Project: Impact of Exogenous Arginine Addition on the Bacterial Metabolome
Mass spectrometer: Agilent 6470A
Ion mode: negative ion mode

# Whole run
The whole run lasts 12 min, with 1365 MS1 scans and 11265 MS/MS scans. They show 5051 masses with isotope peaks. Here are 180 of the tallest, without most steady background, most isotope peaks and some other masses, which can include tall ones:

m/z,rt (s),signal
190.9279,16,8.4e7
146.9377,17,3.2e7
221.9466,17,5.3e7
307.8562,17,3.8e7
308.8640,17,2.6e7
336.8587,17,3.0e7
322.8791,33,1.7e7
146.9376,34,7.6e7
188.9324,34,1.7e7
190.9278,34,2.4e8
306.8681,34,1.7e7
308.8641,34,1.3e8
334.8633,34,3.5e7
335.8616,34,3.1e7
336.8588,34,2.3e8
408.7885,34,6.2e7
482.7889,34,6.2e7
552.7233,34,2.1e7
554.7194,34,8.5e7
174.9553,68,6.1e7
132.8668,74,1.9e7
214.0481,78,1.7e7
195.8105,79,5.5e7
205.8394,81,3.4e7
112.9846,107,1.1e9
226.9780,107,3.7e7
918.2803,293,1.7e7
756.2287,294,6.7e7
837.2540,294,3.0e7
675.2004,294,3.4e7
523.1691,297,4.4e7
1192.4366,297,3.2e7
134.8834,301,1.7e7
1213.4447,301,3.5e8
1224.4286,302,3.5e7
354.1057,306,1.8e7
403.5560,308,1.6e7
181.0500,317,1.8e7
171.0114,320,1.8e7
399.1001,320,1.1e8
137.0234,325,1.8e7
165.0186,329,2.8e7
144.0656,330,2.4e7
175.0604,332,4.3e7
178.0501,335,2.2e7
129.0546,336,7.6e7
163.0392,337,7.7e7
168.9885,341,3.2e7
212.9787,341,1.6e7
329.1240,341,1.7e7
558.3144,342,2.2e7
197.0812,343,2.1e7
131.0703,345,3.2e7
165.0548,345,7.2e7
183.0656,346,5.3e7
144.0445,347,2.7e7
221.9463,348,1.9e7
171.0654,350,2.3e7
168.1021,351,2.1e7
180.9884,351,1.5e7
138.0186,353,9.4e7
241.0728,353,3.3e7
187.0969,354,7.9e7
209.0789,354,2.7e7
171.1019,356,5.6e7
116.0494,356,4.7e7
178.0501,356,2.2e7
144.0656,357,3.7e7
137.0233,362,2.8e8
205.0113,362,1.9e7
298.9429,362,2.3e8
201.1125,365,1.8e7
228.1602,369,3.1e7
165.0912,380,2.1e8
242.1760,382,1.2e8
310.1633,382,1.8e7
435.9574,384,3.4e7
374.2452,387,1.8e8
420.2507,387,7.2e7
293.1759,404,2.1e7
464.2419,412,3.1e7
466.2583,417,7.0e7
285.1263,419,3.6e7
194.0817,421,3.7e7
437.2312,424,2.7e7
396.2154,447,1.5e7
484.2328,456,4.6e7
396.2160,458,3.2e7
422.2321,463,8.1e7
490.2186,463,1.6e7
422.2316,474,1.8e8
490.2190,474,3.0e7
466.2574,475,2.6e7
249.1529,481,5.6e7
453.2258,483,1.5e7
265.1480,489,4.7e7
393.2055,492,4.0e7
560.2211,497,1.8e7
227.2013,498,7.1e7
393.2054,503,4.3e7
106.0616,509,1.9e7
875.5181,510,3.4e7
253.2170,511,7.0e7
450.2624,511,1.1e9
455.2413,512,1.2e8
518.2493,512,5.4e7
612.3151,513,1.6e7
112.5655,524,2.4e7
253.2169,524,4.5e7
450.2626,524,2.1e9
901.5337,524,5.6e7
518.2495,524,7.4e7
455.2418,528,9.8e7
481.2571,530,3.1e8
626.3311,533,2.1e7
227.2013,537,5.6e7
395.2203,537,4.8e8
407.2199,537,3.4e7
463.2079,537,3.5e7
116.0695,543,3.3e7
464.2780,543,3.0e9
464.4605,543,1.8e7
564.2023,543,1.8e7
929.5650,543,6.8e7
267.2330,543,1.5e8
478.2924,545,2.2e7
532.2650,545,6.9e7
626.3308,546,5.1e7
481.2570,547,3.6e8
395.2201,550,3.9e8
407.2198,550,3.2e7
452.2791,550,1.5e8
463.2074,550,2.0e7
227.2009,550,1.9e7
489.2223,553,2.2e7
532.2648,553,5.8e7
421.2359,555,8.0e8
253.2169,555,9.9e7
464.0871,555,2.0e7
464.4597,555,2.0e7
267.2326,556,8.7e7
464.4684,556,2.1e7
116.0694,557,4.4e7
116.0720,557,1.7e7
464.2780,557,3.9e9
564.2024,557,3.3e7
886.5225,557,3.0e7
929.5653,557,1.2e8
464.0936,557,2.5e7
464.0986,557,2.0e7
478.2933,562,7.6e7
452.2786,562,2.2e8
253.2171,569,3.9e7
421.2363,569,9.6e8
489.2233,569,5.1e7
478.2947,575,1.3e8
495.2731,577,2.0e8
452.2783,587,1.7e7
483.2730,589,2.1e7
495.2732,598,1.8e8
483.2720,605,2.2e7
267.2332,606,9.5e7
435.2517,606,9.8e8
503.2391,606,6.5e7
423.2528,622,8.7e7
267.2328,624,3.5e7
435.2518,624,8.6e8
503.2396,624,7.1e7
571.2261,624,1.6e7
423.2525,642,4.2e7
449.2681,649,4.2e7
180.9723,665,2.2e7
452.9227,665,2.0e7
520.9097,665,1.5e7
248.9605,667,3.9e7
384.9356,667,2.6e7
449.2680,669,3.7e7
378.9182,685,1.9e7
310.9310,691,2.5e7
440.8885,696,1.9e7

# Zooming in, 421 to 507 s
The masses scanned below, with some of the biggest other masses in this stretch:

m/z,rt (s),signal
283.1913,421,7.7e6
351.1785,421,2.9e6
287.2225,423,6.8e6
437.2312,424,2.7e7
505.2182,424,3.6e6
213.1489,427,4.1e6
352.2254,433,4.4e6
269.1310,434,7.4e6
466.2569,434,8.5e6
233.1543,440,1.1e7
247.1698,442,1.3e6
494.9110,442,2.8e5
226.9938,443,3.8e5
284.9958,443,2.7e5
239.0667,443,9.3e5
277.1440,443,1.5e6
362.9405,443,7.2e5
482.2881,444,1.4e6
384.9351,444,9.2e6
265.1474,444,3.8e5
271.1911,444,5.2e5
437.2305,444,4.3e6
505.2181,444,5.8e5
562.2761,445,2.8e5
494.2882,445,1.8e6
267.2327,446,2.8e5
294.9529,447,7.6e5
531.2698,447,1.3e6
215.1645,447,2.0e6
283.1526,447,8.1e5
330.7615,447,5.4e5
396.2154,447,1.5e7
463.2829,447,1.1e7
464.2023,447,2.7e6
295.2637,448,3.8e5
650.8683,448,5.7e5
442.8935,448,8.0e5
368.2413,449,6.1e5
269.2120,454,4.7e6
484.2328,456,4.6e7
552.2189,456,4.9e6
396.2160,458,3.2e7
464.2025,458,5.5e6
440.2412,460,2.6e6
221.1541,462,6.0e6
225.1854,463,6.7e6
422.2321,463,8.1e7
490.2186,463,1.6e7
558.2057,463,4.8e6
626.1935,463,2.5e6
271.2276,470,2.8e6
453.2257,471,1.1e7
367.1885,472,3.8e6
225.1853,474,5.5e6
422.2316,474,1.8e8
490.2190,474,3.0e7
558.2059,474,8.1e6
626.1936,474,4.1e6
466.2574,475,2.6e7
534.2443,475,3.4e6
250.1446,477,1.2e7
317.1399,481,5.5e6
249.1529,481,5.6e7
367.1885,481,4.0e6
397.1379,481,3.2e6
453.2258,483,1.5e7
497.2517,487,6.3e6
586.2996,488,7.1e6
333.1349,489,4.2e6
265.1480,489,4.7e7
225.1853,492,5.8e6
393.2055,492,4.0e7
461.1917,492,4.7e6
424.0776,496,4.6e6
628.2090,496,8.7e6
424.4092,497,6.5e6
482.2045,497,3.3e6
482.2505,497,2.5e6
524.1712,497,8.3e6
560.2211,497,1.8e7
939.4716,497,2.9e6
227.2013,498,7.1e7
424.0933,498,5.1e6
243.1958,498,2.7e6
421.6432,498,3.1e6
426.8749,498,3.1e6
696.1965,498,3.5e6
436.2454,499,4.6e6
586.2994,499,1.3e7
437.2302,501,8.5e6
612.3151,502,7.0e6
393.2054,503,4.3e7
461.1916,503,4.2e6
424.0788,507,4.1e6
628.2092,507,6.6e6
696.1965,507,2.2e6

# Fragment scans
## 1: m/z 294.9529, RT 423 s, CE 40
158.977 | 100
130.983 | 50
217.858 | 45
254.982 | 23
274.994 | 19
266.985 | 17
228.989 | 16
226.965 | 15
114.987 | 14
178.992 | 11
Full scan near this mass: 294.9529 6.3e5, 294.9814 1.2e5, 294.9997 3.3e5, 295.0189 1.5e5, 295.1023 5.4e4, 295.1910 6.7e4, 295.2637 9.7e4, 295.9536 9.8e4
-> Reads as inorganic or metal-containing ion. This scan alone may not settle the call. Estimated probability 0.78. The spectrum may be mixed.

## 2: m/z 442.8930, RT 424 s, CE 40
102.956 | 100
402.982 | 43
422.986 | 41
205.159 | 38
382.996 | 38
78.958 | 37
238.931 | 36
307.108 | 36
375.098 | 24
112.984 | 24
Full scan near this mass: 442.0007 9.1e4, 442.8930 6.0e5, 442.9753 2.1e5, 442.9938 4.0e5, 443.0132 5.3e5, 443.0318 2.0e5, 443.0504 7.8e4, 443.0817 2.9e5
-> Reads as inorganic or metal-containing ion. Estimated probability 0.80. The spectrum may be mixed.

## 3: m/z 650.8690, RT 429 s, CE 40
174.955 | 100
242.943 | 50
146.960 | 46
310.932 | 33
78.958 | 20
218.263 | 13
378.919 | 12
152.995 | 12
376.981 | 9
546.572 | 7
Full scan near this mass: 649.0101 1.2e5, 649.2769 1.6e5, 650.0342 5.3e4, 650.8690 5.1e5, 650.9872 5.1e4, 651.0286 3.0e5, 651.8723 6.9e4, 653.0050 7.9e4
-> Reads as inorganic or metal-containing ion. Estimated probability 0.80.

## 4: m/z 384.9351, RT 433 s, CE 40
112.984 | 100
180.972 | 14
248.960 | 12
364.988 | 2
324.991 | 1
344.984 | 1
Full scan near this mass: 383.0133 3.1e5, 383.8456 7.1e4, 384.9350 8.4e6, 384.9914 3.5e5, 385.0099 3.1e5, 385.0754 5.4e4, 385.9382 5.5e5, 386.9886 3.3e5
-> Likely salt cluster ion: C6O6F9Na2-. Estimated probability 0.96.

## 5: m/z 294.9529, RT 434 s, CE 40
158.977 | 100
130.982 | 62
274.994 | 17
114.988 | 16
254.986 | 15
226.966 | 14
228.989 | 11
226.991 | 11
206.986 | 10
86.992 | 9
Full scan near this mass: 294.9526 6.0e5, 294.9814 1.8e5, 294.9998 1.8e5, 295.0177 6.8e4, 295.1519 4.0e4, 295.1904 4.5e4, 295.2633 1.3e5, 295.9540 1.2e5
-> Reads as inorganic or metal-containing ion. Estimated probability 0.80. The spectrum may be mixed.

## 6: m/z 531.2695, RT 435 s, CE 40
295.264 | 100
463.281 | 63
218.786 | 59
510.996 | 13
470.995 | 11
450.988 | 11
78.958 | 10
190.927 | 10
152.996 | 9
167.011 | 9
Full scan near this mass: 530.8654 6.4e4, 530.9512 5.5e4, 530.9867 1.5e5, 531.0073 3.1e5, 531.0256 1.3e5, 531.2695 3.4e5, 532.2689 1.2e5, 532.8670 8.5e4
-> Best ion formula, uncertain: C24H45NaO9P-. This ion alone may not settle the call. Estimated probability 0.82. The spectrum may be mixed.
Peaks: 295.264 = C19H35O2- | 78.958 = O3P-

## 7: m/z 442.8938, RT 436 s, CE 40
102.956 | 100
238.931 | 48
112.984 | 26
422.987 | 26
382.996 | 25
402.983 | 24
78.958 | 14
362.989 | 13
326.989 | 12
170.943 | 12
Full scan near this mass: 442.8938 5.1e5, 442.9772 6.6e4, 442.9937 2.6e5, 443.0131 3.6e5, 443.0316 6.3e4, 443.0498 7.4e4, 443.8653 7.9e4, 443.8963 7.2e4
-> Reads as inorganic or metal-containing ion. Estimated probability 0.80. The spectrum may be mixed.

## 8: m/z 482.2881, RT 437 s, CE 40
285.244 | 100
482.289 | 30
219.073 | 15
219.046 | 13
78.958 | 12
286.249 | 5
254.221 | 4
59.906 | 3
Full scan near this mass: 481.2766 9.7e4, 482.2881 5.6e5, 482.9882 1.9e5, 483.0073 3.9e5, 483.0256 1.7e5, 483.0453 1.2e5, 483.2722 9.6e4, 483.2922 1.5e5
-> A weak lead: LPE 17:0;O, C22H46NO8P, [M-H]-. Estimated probability 0.68. The spectrum may be mixed.
Peaks: 482.289 = C22H45NO8P- precursor | 285.244 = C17H33O3- | 78.958 = O3P-

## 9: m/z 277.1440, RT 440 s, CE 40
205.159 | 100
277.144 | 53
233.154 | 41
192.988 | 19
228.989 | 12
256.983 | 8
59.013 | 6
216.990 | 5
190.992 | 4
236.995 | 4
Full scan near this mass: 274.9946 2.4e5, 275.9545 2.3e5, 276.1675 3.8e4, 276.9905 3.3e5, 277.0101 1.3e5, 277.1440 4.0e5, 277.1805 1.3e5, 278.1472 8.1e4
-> Best ion formula, uncertain: C16H21O4-. The call may need more than this one scan. Estimated probability 0.76. The spectrum may be mixed.
Peaks: 277.144 = C16H21O4- precursor | 233.154 = C15H21O2- (loss of CO2) | 205.159 = C14H21O- (loss of C2O3) | 59.013 = C2H3O2-

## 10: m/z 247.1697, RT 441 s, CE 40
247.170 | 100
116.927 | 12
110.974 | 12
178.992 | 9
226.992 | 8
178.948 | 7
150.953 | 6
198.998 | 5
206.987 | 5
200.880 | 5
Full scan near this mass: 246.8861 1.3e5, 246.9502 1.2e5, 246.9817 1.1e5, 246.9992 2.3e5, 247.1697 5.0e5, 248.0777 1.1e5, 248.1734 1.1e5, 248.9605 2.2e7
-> Best ion formula, uncertain: C16H23O2-. This ion alone may not settle the call. The spectrum may be mixed.

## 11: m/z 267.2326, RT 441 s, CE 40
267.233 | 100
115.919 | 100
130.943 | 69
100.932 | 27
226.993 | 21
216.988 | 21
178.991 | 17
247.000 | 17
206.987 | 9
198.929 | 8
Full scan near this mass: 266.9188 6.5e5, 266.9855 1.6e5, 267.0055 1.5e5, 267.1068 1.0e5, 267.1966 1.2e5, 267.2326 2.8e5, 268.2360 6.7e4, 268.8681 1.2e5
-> Ion formula C17H31O2-; adduct and structure open. Possibly formed in the source. The spectrum may be mixed.

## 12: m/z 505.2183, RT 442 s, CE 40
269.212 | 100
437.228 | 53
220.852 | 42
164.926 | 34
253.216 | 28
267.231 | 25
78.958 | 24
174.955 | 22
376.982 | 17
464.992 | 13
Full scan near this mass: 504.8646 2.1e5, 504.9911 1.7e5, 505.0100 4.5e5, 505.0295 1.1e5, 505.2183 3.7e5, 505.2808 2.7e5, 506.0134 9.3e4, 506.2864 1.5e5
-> Best ion formula, uncertain: C21H39NaO10P-. This ion alone may not settle the call. Estimated probability 0.56. The spectrum may be mixed.
Peaks: 269.212 = C16H29O3- | 253.216 = C16H29O2- | 78.958 = O3P-

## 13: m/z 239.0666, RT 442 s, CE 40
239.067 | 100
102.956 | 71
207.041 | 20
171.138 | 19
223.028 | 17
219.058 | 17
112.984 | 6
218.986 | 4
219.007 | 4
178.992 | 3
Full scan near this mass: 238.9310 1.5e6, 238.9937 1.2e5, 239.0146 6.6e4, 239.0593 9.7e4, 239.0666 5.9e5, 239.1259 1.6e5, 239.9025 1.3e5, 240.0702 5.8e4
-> Best ion formula, uncertain: C10H11N2O5-. Much of the strong signal is not assigned to this ion. The spectrum may be mixed.

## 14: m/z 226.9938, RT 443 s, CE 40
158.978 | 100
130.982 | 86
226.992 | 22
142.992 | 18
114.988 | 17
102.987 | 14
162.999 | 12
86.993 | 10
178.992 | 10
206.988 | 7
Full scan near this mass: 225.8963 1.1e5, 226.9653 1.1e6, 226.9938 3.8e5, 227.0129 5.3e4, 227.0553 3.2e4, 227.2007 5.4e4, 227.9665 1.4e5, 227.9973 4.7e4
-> Best ion formula, uncertain: C5H2F7O2-. The call may need more than this one scan. Much of the strong signal is not assigned to this ion. The spectrum may be mixed.

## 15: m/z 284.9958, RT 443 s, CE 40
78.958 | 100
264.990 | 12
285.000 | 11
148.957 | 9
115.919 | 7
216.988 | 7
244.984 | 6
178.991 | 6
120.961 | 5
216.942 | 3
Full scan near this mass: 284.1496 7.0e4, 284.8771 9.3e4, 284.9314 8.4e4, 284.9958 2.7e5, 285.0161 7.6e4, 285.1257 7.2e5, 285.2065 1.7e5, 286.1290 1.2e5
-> Reads as inorganic or metal-containing ion. Estimated probability 0.80. The spectrum may be mixed.

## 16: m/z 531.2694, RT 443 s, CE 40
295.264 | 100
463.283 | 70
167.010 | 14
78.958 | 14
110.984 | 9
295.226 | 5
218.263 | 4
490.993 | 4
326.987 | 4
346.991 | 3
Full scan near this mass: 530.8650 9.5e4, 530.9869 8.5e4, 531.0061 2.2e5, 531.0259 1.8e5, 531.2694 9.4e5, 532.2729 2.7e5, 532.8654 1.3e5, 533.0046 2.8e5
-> Ion C24H45NaO9P-, likely [M-H+HCOONa]- of C23H45O7P; structure open. This ion alone may not settle the call. Estimated probability 0.71.
Peaks: 295.264 = C19H35O2- | 78.958 = O3P-

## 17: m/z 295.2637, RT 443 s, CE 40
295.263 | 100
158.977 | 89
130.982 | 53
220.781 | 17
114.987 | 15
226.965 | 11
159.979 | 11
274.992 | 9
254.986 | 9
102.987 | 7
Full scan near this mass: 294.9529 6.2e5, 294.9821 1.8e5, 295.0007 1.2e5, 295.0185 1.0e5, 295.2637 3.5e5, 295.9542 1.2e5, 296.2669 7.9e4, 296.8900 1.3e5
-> Ion formula C19H35O2-; adduct and structure open. Possibly formed in the source. Much of the strong signal is not assigned to this ion. The spectrum may be mixed.

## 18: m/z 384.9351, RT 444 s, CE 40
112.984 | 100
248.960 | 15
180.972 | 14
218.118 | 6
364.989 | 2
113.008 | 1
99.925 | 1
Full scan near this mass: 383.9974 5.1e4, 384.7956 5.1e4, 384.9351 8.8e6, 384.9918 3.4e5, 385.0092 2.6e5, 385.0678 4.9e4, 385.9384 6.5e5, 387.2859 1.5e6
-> Likely salt cluster ion: C6O6F9Na2-. Estimated probability 0.96.

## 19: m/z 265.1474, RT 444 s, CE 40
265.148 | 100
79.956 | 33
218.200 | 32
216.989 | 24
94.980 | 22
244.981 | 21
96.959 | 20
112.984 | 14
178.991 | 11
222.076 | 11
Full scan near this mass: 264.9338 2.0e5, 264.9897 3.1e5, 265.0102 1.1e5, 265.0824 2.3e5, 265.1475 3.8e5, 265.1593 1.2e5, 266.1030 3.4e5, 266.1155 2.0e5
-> Best ion formula, uncertain: C12H25O4S-. The spectrum may be mixed.

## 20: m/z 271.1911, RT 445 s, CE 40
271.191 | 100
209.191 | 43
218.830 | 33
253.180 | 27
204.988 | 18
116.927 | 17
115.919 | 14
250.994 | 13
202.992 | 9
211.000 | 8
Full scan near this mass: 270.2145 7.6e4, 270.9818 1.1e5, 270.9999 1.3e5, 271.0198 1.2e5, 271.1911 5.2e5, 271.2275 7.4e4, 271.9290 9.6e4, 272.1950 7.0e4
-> A weak lead: FA 15:1;O2, C15H28O4, [M-H]-. The spectrum may be mixed.

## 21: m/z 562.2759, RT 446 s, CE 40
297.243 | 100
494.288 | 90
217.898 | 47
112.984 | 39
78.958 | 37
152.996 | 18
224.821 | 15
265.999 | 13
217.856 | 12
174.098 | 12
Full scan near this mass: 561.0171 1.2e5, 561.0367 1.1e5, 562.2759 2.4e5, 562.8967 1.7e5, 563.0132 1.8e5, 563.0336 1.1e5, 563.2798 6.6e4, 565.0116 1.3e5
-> Ion C24H46NNaO10P-, likely [M-H+HCOONa]- of C23H46NO8P; structure open. This ion alone may not settle the call. Estimated probability 0.72. The spectrum may be mixed.
Peaks: 297.243 = C18H33O3- | 112.984 = C2H2NaO4- | 78.958 = O3P-

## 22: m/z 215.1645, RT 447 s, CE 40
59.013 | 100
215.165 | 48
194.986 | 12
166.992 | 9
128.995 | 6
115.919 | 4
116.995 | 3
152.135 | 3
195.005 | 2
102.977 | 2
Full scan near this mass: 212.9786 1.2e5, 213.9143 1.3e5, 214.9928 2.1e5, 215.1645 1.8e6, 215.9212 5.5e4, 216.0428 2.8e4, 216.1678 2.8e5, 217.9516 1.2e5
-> Formula candidates: C12H23O3- 0.55. If right, neutral C12H24O3, [M-H]-.

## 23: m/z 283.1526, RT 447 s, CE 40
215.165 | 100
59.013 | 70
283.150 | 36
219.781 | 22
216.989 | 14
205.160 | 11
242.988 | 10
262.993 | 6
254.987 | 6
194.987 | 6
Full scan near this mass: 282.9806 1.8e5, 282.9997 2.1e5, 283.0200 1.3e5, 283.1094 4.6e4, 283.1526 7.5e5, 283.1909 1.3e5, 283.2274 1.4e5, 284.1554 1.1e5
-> [M-H+HCOONa]- of C12H24O3; a weak lead is 3-hydroxylauric acid, CCCCCCCCCC(O)CC(=O)O or something close to it. This ion alone may not settle the call. Estimated probability 0.57. The spectrum may be mixed.
Peaks: 283.150 = C13H24NaO5- precursor | 215.165 = C12H23O3- (loss of CHNaO2) | 59.013 = C2H3O2-

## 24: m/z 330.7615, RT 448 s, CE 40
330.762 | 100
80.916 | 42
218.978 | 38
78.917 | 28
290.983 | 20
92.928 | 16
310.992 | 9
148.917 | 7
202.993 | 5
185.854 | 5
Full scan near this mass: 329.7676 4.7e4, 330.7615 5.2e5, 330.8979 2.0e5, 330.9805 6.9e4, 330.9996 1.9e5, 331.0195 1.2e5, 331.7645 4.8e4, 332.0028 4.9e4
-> Reads as inorganic or metal-containing ion. Estimated probability 0.80. The spectrum may be mixed.

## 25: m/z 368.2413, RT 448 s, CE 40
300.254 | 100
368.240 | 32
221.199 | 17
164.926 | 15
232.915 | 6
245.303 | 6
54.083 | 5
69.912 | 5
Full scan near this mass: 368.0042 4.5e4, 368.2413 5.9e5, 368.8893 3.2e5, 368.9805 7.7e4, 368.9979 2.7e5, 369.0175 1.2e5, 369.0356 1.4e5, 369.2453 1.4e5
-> Formula candidates: C20H34NO5- 0.16.

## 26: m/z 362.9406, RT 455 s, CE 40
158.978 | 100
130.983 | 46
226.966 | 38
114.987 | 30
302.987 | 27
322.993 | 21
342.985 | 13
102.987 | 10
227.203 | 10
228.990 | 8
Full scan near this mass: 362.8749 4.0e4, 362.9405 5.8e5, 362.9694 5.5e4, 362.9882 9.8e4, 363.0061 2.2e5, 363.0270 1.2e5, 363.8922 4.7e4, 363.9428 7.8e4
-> Reads as inorganic or metal-containing ion. Estimated probability 0.80.

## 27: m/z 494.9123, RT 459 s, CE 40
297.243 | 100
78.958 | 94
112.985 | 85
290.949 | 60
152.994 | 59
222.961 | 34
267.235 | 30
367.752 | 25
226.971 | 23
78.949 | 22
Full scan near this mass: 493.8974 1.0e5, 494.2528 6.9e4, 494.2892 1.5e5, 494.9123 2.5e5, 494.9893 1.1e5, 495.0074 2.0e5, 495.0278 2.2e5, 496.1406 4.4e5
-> Reads as inorganic or metal-containing ion. Estimated probability 0.80. The spectrum may be mixed.

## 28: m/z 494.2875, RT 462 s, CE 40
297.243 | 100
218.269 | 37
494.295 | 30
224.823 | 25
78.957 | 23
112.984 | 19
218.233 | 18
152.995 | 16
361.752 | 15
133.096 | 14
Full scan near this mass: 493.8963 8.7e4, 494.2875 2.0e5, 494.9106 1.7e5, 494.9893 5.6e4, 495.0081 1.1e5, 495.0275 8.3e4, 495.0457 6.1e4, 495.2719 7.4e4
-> This mass peaks at the same time as that of scan 21, and together they fit one molecule, C23H46NO8P, as [M-H+HCOONa]- there and [M-H]- here. That would make the ion C23H45NO8P-.

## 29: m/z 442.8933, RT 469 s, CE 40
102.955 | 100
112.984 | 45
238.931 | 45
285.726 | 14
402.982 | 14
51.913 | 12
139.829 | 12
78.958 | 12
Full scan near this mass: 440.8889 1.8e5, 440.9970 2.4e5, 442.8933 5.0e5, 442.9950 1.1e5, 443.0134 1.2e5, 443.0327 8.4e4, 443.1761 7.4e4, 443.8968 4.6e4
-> Reads as inorganic or metal-containing ion. Estimated probability 0.80.

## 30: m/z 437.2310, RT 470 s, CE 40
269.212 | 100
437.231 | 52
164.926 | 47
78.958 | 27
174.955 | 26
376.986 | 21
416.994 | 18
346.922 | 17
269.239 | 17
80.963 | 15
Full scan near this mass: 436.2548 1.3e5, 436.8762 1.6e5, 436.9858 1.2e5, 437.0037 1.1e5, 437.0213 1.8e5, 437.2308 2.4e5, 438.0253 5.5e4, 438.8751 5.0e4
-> Best ion formula, uncertain: C20H38O8P-. This scan alone may not settle the call. The spectrum may be mixed.

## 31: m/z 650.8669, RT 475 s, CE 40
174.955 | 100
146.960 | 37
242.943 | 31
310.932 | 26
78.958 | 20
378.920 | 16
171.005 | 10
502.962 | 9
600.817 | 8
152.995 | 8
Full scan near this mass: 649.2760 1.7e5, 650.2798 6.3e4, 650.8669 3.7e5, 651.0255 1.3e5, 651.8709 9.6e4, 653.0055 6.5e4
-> Reads as inorganic or metal-containing ion. Estimated probability 0.80.

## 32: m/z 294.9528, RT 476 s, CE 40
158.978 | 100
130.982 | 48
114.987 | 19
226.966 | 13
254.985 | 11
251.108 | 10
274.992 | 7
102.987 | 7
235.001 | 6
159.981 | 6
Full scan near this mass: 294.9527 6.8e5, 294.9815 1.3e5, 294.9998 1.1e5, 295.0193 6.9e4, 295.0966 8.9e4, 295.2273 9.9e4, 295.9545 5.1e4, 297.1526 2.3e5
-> Reads as inorganic or metal-containing ion. Estimated probability 0.80.

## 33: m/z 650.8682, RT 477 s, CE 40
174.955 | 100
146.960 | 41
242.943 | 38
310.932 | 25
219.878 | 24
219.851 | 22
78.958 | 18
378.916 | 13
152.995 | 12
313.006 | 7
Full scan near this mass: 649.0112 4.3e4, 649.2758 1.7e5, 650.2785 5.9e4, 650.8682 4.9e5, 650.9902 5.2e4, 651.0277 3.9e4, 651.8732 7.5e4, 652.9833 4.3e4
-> Reads as inorganic or metal-containing ion. Estimated probability 0.80.

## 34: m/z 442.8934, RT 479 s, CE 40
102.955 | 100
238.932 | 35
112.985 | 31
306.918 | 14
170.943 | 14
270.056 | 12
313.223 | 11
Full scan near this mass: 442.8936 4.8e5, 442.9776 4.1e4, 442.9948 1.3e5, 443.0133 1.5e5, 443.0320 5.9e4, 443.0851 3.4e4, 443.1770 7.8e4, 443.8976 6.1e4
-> Reads as inorganic or metal-containing ion. Estimated probability 0.80. The spectrum may be mixed.

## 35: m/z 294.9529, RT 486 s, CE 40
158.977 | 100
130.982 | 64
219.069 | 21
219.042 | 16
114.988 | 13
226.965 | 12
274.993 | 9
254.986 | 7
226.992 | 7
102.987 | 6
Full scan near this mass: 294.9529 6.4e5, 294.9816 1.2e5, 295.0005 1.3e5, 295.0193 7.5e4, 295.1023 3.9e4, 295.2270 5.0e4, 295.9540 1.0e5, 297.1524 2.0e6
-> Reads as inorganic or metal-containing ion. Estimated probability 0.80.

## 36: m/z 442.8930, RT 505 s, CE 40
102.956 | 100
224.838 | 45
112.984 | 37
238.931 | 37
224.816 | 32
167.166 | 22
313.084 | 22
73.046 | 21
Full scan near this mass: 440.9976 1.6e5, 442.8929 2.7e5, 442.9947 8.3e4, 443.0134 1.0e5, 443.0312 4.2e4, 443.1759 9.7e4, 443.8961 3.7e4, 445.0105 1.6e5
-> Reads as inorganic or metal-containing ion. Estimated probability 0.80. The spectrum may be mixed.

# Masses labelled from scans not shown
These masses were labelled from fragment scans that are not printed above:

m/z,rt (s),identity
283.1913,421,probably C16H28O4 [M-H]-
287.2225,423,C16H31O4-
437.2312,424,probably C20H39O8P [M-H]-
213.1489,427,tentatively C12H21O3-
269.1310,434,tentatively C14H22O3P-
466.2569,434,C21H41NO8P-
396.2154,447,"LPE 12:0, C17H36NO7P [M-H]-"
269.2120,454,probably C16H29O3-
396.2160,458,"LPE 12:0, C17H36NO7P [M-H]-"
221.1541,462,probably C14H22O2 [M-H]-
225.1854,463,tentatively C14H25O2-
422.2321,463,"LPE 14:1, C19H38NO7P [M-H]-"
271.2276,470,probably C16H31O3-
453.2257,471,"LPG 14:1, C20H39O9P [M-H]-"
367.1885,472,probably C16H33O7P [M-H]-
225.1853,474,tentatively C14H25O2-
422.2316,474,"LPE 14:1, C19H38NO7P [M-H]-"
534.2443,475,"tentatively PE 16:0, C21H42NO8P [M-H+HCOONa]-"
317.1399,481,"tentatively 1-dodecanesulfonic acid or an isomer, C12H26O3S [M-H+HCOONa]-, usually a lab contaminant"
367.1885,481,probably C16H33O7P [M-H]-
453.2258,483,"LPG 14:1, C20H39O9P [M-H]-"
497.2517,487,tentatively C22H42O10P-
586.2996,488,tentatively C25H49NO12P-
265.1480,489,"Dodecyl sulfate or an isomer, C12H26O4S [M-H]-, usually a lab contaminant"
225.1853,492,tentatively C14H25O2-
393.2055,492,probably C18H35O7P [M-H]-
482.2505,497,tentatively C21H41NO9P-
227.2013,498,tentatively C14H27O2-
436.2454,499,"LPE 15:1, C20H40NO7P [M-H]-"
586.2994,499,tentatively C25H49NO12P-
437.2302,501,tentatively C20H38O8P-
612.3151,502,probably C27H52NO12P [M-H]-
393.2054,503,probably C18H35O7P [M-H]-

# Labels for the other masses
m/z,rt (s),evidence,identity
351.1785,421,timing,probably [M-H+HCOONa]- of the molecule that gives 283.1913 (C16H28O4)
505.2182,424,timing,probably [M-H+HCOONa]- of the molecule that gives 437.2312 (C20H39O8P)
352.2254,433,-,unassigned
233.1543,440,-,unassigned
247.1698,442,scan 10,tentatively C16H23O2- (the spectrum may be mixed)
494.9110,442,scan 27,probably an inorganic or metal-containing ion
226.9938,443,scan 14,tentatively C5H2F7O2- (the spectrum may be mixed)
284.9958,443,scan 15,probably an inorganic or metal-containing ion
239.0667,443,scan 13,tentatively C10H11N2O5- (the spectrum may be mixed)
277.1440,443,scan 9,tentatively C16H21O4- (the spectrum may be mixed)
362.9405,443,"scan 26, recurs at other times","probably an inorganic or metal-containing ion (perhaps background, or a peak's tail)"
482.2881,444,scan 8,"tentatively LPE 17:0;O, C22H46NO8P [M-H]- (the spectrum may be mixed)"
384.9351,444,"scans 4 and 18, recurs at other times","probably a salt cluster ion (perhaps background, or a peak's tail)"
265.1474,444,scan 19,tentatively C12H25O4S- (the spectrum may be mixed)
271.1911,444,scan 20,"tentatively FA 15:1;O2, C15H28O4 [M-H]- (the spectrum may be mixed)"
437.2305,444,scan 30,tentatively C20H38O8P- (the spectrum may be mixed)
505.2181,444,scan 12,tentatively C21H39NaO10P- (the spectrum may be mixed)
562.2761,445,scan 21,probably C23H46NO8P [M-H+HCOONa]- (the spectrum may be mixed)
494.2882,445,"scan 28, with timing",probably [M-H]- of the molecule that gives 562.2761 (C23H46NO8P)
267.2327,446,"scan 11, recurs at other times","probably C17H31O2- (the spectrum may be mixed) (perhaps background, or a peak's tail)"
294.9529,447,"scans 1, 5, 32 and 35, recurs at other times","probably an inorganic or metal-containing ion (perhaps background, or a peak's tail)"
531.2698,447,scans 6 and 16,probably C23H45O7P [M-H+HCOONa]-
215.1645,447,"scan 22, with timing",probably [M-H]- of the molecule that gives 283.1526 (tentatively 3-hydroxylauric acid or an isomer)
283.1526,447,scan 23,"tentatively 3-hydroxylauric acid or an isomer, C12H24O3 [M-H+HCOONa]- (the spectrum may be mixed)"
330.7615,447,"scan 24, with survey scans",probably an isotope peak of 328.7634
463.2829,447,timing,probably [M-H]- of the molecule that gives 531.2698 (C23H45O7P)
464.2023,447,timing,probably [M-H+HCOONa]- of the molecule that gives 396.2154 (LPE 12:0)
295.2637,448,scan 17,probably C19H35O2- (the spectrum may be mixed)
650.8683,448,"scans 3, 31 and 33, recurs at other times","probably an inorganic or metal-containing ion (perhaps background, or a peak's tail)"
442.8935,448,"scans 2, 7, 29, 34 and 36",probably an inorganic or metal-containing ion
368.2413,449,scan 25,unassigned
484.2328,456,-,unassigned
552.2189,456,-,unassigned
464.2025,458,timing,probably [M-H+HCOONa]- of the molecule that gives 396.2160 (LPE 12:0)
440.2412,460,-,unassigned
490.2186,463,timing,probably [M-H+HCOONa]- of the molecule that gives 422.2321 (LPE 14:1)
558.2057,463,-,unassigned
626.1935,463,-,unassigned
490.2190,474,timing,probably [M-H+HCOONa]- of the molecule that gives 422.2316 (LPE 14:1)
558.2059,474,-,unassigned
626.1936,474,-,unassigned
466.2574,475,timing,probably [M-H]- of the molecule that gives 534.2443 (tentatively PE 16:0)
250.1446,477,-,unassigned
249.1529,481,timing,"probably [M-H]- of the molecule that gives 317.1399 (tentatively 1-dodecanesulfonic acid or an isomer), usually a lab contaminant"
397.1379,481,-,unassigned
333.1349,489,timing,"probably [M-H+HCOONa]- of the molecule that gives 265.1480 (Dodecyl sulfate or an isomer), usually a lab contaminant"
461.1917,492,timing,probably [M-H+HCOONa]- of the molecule that gives 393.2055 (C18H35O7P)
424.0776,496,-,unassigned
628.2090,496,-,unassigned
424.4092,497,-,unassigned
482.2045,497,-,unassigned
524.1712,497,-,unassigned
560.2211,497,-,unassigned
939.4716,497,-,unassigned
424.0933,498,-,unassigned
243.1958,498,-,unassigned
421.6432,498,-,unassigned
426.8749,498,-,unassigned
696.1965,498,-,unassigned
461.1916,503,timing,probably [M-H+HCOONa]- of the molecule that gives 393.2054 (C18H35O7P)
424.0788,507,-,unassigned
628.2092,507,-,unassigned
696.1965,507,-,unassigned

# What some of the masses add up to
- At 421 s, 2 masses probably come from one molecule, C16H28O4: 283.1913 [M-H]- and 351.1785 [M-H+HCOONa]-.
- At 424 s, 2 masses probably come from one molecule, C20H39O8P: 437.2312 [M-H]- and 505.2182 [M-H+HCOONa]-.
- At 445 s, 2 masses probably come from one molecule, C23H46NO8P: 562.2761 [M-H+HCOONa]- and 494.2882 [M-H]-.
- At 447 s, 2 masses probably come from one molecule, C23H45O7P: 531.2698 [M-H+HCOONa]- and 463.2829 [M-H]-.
- At 447 s, 2 masses probably come from one molecule, LPE 12:0 (C17H36NO7P): 396.2154 [M-H]- and 464.2023 [M-H+HCOONa]-.
- At 447 s, 2 masses probably come from one molecule, tentatively 3-hydroxylauric acid or an isomer (C12H24O3): 283.1526 [M-H+HCOONa]- and 215.1645 [M-H]-.
- At 458 s, 2 masses probably come from one molecule, LPE 12:0 (C17H36NO7P): 396.2160 [M-H]- and 464.2025 [M-H+HCOONa]-.
- At 463 s, 2 masses probably come from one molecule, LPE 14:1 (C19H38NO7P): 422.2321 [M-H]- and 490.2186 [M-H+HCOONa]-.
- At 474 s, 2 masses probably come from one molecule, LPE 14:1 (C19H38NO7P): 422.2316 [M-H]- and 490.2190 [M-H+HCOONa]-.
- At 475 s, 2 masses probably come from one molecule, tentatively PE 16:0 (C21H42NO8P): 534.2443 [M-H+HCOONa]- and 466.2574 [M-H]-.
- At 481 s, 2 masses probably come from one molecule, tentatively 1-dodecanesulfonic acid or an isomer (C12H26O3S), usually a lab contaminant: 317.1399 [M-H+HCOONa]- and 249.1529 [M-H]-.
- At 489 s, 2 masses probably come from one molecule, Dodecyl sulfate or an isomer (C12H26O4S), usually a lab contaminant: 265.1480 [M-H]- and 333.1349 [M-H+HCOONa]-.
- At 492 s, 2 masses probably come from one molecule, C18H35O7P: 393.2055 [M-H]- and 461.1917 [M-H+HCOONa]-.
- At 503 s, 2 masses probably come from one molecule, C18H35O7P: 393.2054 [M-H]- and 461.1916 [M-H+HCOONa]-.